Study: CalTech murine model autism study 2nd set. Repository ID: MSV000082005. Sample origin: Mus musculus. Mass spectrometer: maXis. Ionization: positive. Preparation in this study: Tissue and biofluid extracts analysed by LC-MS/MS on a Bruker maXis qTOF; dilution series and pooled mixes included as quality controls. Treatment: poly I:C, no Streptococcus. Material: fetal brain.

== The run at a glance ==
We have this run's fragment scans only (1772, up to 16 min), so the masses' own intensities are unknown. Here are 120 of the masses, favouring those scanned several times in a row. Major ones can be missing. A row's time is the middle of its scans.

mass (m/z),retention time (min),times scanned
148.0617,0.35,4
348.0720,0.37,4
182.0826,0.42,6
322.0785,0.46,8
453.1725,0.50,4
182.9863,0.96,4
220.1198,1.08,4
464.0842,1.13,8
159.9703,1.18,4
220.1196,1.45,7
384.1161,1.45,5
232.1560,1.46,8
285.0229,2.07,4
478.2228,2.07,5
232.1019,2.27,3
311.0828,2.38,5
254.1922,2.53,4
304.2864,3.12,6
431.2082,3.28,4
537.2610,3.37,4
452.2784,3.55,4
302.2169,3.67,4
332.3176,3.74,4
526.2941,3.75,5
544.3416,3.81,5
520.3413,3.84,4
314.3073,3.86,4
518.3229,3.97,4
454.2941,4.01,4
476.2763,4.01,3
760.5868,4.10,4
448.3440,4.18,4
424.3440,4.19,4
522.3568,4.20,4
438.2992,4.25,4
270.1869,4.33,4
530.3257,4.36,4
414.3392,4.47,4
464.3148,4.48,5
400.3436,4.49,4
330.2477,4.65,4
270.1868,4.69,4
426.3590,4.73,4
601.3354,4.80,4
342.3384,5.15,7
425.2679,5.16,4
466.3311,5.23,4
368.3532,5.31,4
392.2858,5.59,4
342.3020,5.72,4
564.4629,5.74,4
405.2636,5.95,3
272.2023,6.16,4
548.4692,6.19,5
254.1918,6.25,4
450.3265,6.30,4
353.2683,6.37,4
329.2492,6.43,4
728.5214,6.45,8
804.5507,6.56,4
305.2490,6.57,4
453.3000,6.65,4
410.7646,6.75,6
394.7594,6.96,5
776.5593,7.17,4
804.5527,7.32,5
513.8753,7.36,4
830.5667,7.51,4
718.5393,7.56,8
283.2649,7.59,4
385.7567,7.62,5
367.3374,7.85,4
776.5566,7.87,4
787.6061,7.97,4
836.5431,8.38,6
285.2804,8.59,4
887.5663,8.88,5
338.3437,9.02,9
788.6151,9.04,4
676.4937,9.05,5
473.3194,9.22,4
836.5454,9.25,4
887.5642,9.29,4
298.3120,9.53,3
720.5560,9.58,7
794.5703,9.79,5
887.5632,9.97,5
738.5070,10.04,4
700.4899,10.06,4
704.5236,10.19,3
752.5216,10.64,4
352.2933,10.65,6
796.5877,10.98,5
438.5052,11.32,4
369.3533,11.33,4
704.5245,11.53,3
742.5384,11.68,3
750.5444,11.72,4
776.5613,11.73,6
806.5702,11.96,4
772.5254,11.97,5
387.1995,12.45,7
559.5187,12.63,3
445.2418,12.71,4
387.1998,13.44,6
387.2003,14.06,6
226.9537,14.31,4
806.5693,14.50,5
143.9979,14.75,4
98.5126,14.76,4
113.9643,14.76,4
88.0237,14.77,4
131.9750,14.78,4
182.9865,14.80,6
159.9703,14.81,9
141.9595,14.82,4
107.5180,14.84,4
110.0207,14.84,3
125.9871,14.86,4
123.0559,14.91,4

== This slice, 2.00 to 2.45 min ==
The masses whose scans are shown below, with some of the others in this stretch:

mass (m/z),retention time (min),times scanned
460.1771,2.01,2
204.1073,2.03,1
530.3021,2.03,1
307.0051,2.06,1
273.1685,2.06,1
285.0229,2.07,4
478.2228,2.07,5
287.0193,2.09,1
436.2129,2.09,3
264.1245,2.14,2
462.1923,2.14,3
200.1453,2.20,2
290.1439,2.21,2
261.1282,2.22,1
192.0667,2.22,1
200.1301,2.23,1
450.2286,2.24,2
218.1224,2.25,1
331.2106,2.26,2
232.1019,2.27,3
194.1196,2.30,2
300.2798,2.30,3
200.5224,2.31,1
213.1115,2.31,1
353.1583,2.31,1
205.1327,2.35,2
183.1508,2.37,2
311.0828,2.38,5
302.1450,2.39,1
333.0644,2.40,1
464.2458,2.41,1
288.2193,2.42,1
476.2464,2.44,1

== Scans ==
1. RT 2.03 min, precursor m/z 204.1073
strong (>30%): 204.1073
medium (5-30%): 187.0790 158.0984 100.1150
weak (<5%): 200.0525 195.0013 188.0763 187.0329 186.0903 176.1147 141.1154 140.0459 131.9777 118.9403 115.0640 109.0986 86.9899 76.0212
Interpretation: The ion is C9H18NO2S+. A better scan would help confirm this.

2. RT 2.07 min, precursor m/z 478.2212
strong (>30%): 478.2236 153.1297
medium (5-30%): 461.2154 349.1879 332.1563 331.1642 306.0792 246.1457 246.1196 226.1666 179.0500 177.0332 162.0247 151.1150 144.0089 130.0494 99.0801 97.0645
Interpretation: No confident formula. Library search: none.

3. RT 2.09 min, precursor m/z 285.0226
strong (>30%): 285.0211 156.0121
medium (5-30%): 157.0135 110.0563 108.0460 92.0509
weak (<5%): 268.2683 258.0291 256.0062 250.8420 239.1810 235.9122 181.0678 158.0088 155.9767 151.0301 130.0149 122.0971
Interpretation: Likely Sulfachloropyridazine, Nc1ccc(S(=O)(=O)Nc2ccc(Cl)nn2)cc1 (C10H9ClN4O2S, [M+H]+). A better scan would help confirm this. Confidence 0.74.
Fragment ions: m/z 92.0509 C6H6N+ | m/z 108.0460 C6H6NO+ | m/z 156.0121 C6H6NO2S+ | m/z 285.0211 C10H10ClN4O2S+ (precursor)
Ranked candidates for C10H9ClN4O2S [M+H]+: Sulfachloropyridazine, Nc1ccc(S(=O)(=O)Nc2ccc(Cl)nn2)cc1 (0.74) | Sulfaclozine, Nc1ccc(S(=O)(=O)Nc2cncc(Cl)n2)cc1 (0.10) | other (0.16)

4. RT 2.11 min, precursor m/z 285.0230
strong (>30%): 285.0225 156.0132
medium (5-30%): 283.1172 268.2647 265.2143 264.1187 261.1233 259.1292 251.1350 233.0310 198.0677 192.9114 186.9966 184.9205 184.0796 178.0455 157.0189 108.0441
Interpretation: [M+H]+ of C10H9ClN4O2S; probably Sulfaclozine, Nc1ccc(S(=O)(=O)Nc2cncc(Cl)n2)cc1 or a near isomer. Confidence 0.88.
Fragment ions: m/z 108.0441 C6H6NO+ | m/z 156.0132 C6H6NO2S+ | m/z 178.0455 C8H8N3S+ | m/z 285.0225 C10H10ClN4O2S+ (precursor)
Ranked candidates for C10H9ClN4O2S [M+H]+: Sulfaclozine, Nc1ccc(S(=O)(=O)Nc2cncc(Cl)n2)cc1 (0.39) | Sulfachloropyridazine, Nc1ccc(S(=O)(=O)Nc2ccc(Cl)nn2)cc1 (0.25) | other (0.36)

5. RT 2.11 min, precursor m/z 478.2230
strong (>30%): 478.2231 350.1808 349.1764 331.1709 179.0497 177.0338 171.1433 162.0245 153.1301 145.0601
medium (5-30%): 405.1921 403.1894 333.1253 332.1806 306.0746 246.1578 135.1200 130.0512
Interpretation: Mass differences fit C2H5NO2 to 403.1894. Small ions: 153.1301 C10H17O+, 145.0601 C5H9N2O3+. No confident formula. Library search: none.

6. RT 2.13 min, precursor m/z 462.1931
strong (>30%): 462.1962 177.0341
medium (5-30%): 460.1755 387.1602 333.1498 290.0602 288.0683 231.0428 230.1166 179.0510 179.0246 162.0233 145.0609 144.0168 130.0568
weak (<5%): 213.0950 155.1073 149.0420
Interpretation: Likely formula C19H31N3O8S ([M+H]+, ion C19H32N3O8S+). Confidence 0.76. Likely class: Carboxylic acids and derivatives. A better scan would help confirm this.
Fragment ions: m/z 145.0609 C5H9N2O3+ | m/z 149.0420 C9H9S+ | m/z 155.1073 C9H15O2+ | m/z 162.0233 C5H8NO3S+ | m/z 213.0950 C11H17O2S+ | m/z 288.0683 C10H14N3O5S+ | m/z 290.0602 C9H12N3O8+ | m/z 333.1498 C14H25N2O5S+ | m/z 387.1602 C17H27N2O6S+ | m/z 462.1962 C19H32N3O8S+ (precursor)

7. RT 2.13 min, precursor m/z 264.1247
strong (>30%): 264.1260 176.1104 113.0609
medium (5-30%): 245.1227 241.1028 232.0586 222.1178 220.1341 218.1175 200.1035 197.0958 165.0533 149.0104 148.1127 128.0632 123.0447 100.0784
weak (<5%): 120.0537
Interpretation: Ion formula probably C14H18NO4+. Confidence 0.82.
Fragment ions: m/z 113.0609 C6H9O2+ | m/z 123.0447 C7H7O2+ | m/z 148.1127 C10H14N+ | m/z 218.1175 C13H16NO2+ | m/z 220.1341 C13H18NO2+ | m/z 264.1260 C14H18NO4+ (precursor)

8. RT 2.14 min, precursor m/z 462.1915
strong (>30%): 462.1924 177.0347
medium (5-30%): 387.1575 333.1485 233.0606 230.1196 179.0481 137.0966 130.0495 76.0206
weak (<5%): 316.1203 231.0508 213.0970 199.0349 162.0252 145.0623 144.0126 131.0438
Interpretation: Likely formula C19H31N3O8S ([M+H]+, ion C19H32N3O8S+). A better scan would help confirm this. Confidence 0.74.
Fragment ions: m/z 76.0206 C2H6NS+ | m/z 130.0495 C5H8NO3+ | m/z 137.0966 C9H13O+ | m/z 144.0126 C5H6NO2S+ | m/z 145.0623 C5H9N2O3+ | m/z 333.1485 C14H25N2O5S+ | m/z 387.1575 C17H27N2O6S+ | m/z 462.1924 C19H32N3O8S+ (precursor)

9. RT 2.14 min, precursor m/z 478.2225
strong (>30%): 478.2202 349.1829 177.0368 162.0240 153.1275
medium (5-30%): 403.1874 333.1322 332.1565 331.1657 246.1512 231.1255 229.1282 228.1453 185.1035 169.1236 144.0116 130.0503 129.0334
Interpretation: Mass differences fit C5H7NO3 to 349.1829. No confident formula. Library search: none.

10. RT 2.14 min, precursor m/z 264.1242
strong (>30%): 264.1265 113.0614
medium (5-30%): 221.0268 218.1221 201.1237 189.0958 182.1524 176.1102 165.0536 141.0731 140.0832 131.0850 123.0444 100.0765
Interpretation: Ion formula probably C14H18NO4+. A better scan would help confirm this. Confidence 0.80.
Fragment ions: m/z 100.0765 C5H10NO+ | m/z 113.0614 C6H9O2+ | m/z 123.0444 C7H7O2+ | m/z 131.0850 C10H11+ | m/z 264.1265 C14H18NO4+ (precursor)

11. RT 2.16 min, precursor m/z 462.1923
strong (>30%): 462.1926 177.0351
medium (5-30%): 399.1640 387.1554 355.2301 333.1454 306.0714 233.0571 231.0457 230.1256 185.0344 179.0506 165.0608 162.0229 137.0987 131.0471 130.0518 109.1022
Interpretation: Likely formula C19H31N3O8S ([M+H]+, ion C19H32N3O8S+). A better scan would help confirm this. Confidence 0.75.
Fragment ions: m/z 109.1022 C8H13+ | m/z 130.0518 C5H8NO3+ | m/z 131.0471 C4H7N2O3+ | m/z 137.0987 C9H13O+ | m/z 162.0229 C5H8NO3S+ | m/z 165.0608 C6H13O3S+ | m/z 233.0571 C11H9N2O4+ | m/z 333.1454 C17H21N2O5+ | m/z 399.1640 C18H27N2O6S+ | m/z 462.1926 C19H32N3O8S+ (precursor)

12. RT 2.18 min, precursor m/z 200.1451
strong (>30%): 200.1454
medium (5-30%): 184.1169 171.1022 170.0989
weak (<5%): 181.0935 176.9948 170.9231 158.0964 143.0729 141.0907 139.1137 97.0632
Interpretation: Ion formula probably C14H18N+.

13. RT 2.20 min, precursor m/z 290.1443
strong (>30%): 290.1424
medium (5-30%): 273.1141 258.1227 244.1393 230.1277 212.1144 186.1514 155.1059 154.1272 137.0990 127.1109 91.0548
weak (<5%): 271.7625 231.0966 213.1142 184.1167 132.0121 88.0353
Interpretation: Ion formula probably C13H24NO4S+. A better scan would help confirm this.

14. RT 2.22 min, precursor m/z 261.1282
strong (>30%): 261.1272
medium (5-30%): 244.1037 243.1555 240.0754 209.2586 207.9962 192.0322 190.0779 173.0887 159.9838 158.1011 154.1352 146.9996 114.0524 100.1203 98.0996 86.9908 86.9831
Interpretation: Ion formula probably C11H21N2O3S+. A better scan would help confirm this.

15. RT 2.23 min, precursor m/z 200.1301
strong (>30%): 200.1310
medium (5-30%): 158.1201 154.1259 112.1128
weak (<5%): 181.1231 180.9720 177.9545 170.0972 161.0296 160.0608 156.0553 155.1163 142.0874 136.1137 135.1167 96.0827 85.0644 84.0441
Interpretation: Likely formula C10H17NO3 ([M+H]+, ion C10H18NO3+).

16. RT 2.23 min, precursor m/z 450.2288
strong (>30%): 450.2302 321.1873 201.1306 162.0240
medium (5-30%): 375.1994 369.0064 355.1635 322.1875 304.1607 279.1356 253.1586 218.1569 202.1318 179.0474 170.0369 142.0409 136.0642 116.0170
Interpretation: Mass differences fit C5H7NO3 to 321.1873. No confident formula. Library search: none.

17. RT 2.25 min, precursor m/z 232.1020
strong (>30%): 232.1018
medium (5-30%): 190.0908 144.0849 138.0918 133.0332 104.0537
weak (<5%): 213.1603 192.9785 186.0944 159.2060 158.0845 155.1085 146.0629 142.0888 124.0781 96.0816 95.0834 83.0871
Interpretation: Ion formula probably C10H18NO3S+. Confidence 0.77. Likely class: Carboxylic acids and derivatives.
Fragment ions: m/z 83.0871 C6H11+ | m/z 96.0816 C6H10N+ | m/z 104.0537 C4H10NS+ | m/z 124.0781 C7H10NO+ | m/z 133.0332 C5H9O2S+ | m/z 138.0918 C8H12NO+ | m/z 142.0888 C7H12NO2+ | m/z 144.0849 C7H14NS+ | m/z 146.0629 C6H12NOS+ | m/z 155.1085 C9H15O2+ | m/z 186.0944 C9H16NOS+ | m/z 190.0908 C8H16NO2S+ | m/z 232.1018 C10H18NO3S+ (precursor)
Ranked candidates for C10H17NO3S [M+H]+: CSCCC(NC(C)=CC(C)=O)C(=O)O (in silico) (0.19) | other (0.81)

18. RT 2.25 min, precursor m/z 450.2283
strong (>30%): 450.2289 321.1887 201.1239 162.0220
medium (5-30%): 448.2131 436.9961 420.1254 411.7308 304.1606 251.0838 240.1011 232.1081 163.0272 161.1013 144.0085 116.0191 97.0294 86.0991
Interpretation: Mass differences fit C5H7NO3 to 321.1887. No confident formula. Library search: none.

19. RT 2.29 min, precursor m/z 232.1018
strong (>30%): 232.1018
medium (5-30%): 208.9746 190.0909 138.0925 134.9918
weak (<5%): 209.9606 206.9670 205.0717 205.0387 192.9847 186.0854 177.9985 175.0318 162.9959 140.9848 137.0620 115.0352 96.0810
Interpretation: Ion formula probably C10H18NO3S+. A better scan would help confirm this.

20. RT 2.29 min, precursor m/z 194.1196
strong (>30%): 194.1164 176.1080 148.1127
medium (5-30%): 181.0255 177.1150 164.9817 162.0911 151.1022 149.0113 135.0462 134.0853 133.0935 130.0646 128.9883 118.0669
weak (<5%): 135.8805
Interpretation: Likely formula C11H15NO2 ([M+H]+, ion C11H16NO2+). Confidence 0.75.
Fragment ions: m/z 118.0669 C8H8N+ | m/z 130.0646 C9H8N+ | m/z 135.0462 C8H7O2+ | m/z 148.1127 C10H14N+ | m/z 162.0911 C10H12NO+ | m/z 176.1080 C11H14NO+ | m/z 194.1164 C11H16NO2+ (precursor)

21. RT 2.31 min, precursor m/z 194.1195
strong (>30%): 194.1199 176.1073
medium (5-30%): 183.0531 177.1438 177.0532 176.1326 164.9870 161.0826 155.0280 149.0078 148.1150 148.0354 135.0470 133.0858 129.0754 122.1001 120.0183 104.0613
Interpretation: Ion formula probably C11H16NO2+.

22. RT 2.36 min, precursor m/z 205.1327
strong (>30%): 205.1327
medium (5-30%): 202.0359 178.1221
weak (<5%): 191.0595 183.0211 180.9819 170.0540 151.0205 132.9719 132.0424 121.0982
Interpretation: The ion is C10H18N2NaO+. Another ion of the same compound would help confirm this.

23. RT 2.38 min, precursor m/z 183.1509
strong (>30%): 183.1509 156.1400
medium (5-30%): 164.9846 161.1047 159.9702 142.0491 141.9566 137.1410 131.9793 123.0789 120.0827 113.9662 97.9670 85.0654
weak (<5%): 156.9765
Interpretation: Likely formula C10H18N2O ([M+H]+, ion C10H19N2O+). Confidence 0.89.
Fragment ions: m/z 85.0654 C5H9O+ | m/z 120.0827 C8H10N+ | m/z 156.1400 C9H18NO+ | m/z 183.1509 C10H19N2O+ (precursor)

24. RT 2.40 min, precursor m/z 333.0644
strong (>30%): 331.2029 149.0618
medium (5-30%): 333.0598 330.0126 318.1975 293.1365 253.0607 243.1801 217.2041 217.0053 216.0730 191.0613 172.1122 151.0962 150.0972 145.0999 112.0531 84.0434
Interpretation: Likely Sulfadimethoxine, COc1cc(NS(=O)(=O)c2ccc(N)cc2)nc(OC)n1 (C12H14N4O4S, [M+Na]+). Another ion of the same compound would help confirm this. Confidence 0.74.
Fragment ions: m/z 149.0618 C9H9O2+

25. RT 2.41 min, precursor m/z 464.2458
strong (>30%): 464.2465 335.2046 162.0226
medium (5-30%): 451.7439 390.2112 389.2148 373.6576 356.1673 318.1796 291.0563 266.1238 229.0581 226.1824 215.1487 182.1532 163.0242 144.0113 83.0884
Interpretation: Mass differences fit C2H5NO2 to 389.2148, C5H7NO3 to 335.2046. No confident formula. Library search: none.

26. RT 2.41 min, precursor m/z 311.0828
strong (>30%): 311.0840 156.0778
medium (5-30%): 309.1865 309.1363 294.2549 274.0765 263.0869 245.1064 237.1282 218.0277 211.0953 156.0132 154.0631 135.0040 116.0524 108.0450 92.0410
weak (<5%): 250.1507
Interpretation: Appears at about the same time as scan 24, and the two masses fit one molecule, C12H14N4O4S, as [M+Na]+ there and [M+H]+ here. [M+H]+ of C12H14N4O4S; best candidate, uncertain: Sulfadimethoxine, COc1cc(NS(=O)(=O)c2ccc(N)cc2)nc(OC)n1. Confidence 0.58.
Fragment ions: m/z 108.0450 C6H6NO+ | m/z 116.0524 C5H10NS+ | m/z 154.0631 C6H8N3O2+ | m/z 156.0132 C6H6NO2S+ | m/z 156.0778 C6H10N3O2+ | m/z 218.0277 C11H8NO2S+ | m/z 245.1064 C12H13N4O2+ | m/z 311.0840 C12H15N4O4S+ (precursor)
Ranked candidates for C12H14N4O4S [M+H]+: Sulfadimethoxine, COc1cc(NS(=O)(=O)c2ccc(N)cc2)nc(OC)n1 (0.58) | Sulfadoxine, COc1ncnc(NS(=O)(=O)c2ccc(N)cc2)c1OC (0.15) | sulphamoprine, COc1cc(OC)nc(NS(=O)(=O)c2ccc(N)cc2)n1 (0.14) | other (0.13)

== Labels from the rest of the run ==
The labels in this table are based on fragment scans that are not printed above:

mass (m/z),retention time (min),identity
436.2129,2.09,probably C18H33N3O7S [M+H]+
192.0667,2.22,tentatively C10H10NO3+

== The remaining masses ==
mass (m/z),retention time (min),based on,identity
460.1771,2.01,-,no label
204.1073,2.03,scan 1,probably C9H18NO2S+
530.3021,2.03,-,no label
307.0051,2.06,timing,"probably [M+Na]+ of the molecule that gives 285.0229 (likely Sulfachloropyridazine), often an added standard"
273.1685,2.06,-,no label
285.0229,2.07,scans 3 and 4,"likely Sulfachloropyridazine, C10H9ClN4O2S [M+H]+, often an added standard"
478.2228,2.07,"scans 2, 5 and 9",no label
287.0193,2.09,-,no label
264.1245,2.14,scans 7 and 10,tentatively C14H18NO4+
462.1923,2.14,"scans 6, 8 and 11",probably C19H31N3O8S [M+H]+
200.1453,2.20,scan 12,tentatively C14H18N+
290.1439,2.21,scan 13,tentatively C13H24NO4S+
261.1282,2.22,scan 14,tentatively C11H21N2O3S+
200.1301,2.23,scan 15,probably C10H17NO3 [M+H]+
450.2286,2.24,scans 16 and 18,no label
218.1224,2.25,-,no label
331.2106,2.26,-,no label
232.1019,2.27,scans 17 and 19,tentatively C10H18NO3S+
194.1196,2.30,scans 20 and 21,probably C11H15NO2 [M+H]+
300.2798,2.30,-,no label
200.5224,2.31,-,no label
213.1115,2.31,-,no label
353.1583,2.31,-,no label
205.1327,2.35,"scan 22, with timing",probably [M+Na]+ of the molecule that gives 183.1508 (C10H18N2O)
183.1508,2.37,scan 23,probably C10H18N2O [M+H]+
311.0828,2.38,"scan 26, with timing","probably [M+H]+ of the molecule that gives 333.0644 (likely Sulfadimethoxine), often an added standard"
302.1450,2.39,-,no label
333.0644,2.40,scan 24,"likely Sulfadimethoxine, C12H14N4O4S [M+Na]+, often an added standard"
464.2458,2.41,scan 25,no label
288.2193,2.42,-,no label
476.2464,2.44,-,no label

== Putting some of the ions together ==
- At 2.07 min, 2 masses probably come from one molecule, likely Sulfachloropyridazine (C10H9ClN4O2S), often an added standard: 285.0229 [M+H]+ and 307.0051 [M+Na]+.
- At 2.37 min, 2 masses probably come from one molecule, C10H18N2O: 183.1508 [M+H]+ and 205.1327 [M+Na]+.
- At 2.40 min, 2 masses probably come from one molecule, likely Sulfadimethoxine (C12H14N4O4S), often an added standard: 333.0644 [M+Na]+ and 311.0828 [M+H]+.